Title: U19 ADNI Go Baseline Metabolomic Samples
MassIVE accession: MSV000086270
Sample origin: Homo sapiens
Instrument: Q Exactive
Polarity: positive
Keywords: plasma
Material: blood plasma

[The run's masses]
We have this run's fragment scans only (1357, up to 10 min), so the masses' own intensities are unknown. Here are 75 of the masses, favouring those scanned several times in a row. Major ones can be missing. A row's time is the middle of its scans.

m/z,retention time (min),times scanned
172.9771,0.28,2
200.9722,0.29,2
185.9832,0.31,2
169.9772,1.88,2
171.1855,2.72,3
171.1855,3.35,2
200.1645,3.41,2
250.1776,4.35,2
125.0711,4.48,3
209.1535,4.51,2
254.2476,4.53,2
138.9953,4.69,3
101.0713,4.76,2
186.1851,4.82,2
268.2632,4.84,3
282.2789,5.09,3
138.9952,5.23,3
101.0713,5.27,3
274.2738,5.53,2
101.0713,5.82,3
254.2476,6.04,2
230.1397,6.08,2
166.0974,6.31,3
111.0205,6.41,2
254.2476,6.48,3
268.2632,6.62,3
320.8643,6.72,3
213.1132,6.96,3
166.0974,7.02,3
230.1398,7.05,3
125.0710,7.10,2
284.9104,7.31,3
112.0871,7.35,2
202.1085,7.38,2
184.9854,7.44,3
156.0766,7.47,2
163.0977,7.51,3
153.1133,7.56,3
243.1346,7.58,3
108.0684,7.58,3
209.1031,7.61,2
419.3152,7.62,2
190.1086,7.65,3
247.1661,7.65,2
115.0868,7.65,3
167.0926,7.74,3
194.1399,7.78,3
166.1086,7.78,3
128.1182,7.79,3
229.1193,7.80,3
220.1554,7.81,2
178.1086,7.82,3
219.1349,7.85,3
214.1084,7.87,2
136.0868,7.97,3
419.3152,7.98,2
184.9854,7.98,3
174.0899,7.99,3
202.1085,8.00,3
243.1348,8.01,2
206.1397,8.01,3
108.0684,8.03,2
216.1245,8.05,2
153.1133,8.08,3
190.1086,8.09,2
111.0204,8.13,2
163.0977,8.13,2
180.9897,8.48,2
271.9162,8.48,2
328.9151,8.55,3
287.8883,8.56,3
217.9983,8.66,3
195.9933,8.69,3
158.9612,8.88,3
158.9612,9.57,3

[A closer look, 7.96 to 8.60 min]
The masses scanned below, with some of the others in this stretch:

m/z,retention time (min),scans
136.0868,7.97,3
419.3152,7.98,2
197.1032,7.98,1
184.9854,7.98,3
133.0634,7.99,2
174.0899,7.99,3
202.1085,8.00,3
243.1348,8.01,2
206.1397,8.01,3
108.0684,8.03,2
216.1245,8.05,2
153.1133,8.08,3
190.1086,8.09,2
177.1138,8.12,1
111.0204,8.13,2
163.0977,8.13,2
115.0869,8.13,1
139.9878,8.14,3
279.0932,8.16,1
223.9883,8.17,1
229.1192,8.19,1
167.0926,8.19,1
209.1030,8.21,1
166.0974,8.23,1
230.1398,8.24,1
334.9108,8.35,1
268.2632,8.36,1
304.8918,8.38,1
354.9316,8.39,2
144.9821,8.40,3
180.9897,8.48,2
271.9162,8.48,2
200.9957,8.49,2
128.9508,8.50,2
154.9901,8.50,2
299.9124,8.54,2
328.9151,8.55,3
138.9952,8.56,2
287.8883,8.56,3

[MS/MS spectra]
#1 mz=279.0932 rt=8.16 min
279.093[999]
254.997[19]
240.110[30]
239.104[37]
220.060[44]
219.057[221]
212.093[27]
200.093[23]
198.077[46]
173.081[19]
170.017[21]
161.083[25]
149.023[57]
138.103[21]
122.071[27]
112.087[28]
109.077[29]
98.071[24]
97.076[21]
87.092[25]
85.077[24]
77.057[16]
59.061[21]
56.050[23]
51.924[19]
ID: Composition C18H16OP+; not identified further. This scan alone may not settle the call.

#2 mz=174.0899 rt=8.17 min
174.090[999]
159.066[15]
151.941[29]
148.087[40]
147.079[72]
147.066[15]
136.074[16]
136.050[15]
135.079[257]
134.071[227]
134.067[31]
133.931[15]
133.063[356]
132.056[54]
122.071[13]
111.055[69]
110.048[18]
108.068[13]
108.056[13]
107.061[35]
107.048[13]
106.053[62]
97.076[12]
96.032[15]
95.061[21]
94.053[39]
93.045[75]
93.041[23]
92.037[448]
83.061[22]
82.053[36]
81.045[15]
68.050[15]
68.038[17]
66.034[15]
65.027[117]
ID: Neutral losses: HCN to 147.079. Low-mass fragments fit 134.071 C7H8N3+, 132.056 C7H6N3+, 107.061 C6H7N2+.

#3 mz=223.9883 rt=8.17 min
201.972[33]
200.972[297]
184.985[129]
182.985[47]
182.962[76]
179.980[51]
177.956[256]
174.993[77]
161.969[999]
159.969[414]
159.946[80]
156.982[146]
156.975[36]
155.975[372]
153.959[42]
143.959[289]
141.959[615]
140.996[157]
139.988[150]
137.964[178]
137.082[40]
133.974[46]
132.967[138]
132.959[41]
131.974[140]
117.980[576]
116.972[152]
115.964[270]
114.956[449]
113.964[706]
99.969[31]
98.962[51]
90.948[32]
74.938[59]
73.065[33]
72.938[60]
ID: Likely inorganic or metal-containing ion. (p = 0.80)

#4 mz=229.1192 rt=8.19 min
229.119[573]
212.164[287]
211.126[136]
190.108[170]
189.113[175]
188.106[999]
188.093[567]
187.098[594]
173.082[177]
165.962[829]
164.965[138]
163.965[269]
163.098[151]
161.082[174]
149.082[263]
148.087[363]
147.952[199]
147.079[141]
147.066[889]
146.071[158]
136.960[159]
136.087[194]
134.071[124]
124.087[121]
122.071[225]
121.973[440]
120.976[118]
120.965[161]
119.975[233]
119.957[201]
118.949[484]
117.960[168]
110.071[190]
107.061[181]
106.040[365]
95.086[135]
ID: Ion formula probably C11H13N6+. This spectrum alone may not be enough to confirm it. (p = 0.68)

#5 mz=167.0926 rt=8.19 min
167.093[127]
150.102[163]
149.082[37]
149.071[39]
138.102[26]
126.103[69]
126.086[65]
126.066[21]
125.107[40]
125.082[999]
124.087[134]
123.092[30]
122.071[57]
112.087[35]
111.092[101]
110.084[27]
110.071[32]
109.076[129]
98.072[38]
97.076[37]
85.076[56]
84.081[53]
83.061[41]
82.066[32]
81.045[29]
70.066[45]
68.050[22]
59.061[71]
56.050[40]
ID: C7H11N4O+; most likely C7H10N4O as [M+H]+. No structure assigned. (p = 0.89). Class: Organonitrogen compounds.
Possible structures for C7H10N4O [M+H]+ (probability): CC(=O)Nc1nc(C)nc(C)n1 (in silico) 0.09; CC(=O)Nc1nnc(C)c(C)n1 (in silico) 0.05; N-(4-amino-2-methylpyrimidin-5-yl)acetamide, CC(=O)Nc1cnc(C)nc1N 0.04; other 0.82

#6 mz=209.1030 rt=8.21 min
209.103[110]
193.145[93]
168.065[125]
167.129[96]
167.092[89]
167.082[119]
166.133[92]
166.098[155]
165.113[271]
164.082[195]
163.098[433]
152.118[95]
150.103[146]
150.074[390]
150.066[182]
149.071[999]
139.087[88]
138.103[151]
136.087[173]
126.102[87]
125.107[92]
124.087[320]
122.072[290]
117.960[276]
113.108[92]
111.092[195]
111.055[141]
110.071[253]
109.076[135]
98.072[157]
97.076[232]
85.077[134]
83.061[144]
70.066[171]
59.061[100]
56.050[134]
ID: Fragment formulas: 165.113 C8H13N4+, 163.098 C8H11N4+, 149.071 C8H9N2O+, 124.087 C6H10N3+, 122.072 C6H8N3+, 110.071 C5H8N3+. Ion formula probably C9H13N4O2+. (p = 0.86)

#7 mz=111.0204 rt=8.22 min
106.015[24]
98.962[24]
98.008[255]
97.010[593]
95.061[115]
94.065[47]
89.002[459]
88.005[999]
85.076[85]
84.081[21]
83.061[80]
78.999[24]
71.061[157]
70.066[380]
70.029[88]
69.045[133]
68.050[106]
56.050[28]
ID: No annotation.

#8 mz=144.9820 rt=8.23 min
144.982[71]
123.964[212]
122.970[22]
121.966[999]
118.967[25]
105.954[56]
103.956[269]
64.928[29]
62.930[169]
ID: Likely inorganic or metal-containing ion. (p = 0.80)

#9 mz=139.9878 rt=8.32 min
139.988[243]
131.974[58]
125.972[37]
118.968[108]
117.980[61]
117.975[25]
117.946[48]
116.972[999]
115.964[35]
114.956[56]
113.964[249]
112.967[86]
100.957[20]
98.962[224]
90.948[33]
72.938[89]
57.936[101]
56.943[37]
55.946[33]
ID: Likely inorganic or metal-containing ion. (p = 0.80)

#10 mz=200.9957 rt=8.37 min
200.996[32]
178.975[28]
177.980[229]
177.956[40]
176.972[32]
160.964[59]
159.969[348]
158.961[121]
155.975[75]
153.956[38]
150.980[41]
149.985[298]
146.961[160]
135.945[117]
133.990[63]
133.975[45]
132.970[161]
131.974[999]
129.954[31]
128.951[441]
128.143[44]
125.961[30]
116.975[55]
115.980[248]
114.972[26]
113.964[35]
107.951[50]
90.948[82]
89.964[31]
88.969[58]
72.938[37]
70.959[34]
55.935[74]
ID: Likely inorganic or metal-containing ion. (p = 0.80)

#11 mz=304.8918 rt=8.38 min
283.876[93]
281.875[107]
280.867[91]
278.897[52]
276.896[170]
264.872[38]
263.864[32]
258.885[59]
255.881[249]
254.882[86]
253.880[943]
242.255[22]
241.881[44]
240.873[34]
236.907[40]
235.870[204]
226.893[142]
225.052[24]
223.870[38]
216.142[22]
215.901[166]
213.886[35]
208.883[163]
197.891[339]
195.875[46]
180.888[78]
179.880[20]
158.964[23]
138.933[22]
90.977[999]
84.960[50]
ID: Likely inorganic or metal-containing ion. (p = 0.80)

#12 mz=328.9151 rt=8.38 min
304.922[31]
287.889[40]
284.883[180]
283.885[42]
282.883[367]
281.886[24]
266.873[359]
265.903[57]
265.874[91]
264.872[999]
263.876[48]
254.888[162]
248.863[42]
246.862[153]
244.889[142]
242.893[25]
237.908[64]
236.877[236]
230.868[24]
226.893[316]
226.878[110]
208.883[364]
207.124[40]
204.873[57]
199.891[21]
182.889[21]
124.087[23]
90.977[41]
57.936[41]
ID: Likely inorganic or metal-containing ion. (p = 0.80)

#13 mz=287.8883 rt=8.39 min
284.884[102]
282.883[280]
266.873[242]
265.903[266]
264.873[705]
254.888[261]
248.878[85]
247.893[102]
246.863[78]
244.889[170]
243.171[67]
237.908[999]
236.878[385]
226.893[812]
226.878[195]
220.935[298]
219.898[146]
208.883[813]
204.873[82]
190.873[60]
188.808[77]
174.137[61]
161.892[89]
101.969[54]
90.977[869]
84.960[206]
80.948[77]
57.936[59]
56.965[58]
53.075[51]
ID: Likely inorganic or metal-containing ion. (p = 0.80)

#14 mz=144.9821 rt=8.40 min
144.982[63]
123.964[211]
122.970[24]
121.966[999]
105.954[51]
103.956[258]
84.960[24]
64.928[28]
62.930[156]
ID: Likely inorganic or metal-containing ion. (p = 0.80)

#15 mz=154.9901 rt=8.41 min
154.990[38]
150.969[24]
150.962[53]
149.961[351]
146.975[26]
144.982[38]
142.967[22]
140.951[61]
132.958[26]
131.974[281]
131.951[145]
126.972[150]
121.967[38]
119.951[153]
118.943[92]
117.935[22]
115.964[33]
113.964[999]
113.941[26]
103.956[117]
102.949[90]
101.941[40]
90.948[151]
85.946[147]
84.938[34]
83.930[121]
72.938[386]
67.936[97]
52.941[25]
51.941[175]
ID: Likely inorganic or metal-containing ion. (p = 0.80)

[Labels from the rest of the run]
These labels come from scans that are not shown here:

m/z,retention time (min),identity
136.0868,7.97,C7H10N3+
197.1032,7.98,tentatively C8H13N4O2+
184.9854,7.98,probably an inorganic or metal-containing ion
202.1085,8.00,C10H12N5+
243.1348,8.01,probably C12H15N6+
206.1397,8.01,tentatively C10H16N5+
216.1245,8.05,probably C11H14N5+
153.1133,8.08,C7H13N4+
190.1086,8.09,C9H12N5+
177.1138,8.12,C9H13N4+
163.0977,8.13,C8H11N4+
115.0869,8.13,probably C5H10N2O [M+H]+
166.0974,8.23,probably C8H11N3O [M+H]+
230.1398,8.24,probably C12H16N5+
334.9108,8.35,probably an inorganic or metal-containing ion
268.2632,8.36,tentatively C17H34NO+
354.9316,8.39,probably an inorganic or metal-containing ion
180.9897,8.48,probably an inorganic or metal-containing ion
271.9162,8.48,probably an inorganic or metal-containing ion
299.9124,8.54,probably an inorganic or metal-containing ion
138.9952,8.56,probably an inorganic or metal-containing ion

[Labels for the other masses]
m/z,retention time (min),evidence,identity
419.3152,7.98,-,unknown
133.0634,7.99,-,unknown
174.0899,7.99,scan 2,unknown
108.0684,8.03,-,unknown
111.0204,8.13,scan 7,unknown
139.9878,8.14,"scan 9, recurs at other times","probably an inorganic or metal-containing ion (perhaps background, or a peak's tail)"
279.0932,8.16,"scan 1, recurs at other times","probably C18H16OP+ (perhaps background, or a peak's tail)"
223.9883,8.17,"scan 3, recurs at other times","probably an inorganic or metal-containing ion (perhaps background, or a peak's tail)"
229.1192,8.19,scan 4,tentatively C11H13N6+
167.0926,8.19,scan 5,probably C7H10N4O [M+H]+
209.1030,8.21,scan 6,tentatively C9H13N4O2+
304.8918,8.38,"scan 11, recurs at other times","probably an inorganic or metal-containing ion (perhaps background, or a peak's tail)"
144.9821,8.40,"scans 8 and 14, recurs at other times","probably an inorganic or metal-containing ion (perhaps background, or a peak's tail)"
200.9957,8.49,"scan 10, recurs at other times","probably an inorganic or metal-containing ion (perhaps background, or a peak's tail)"
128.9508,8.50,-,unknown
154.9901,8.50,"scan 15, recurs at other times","probably an inorganic or metal-containing ion (perhaps background, or a peak's tail)"
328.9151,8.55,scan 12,probably an inorganic or metal-containing ion
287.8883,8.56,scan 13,probably an inorganic or metal-containing ion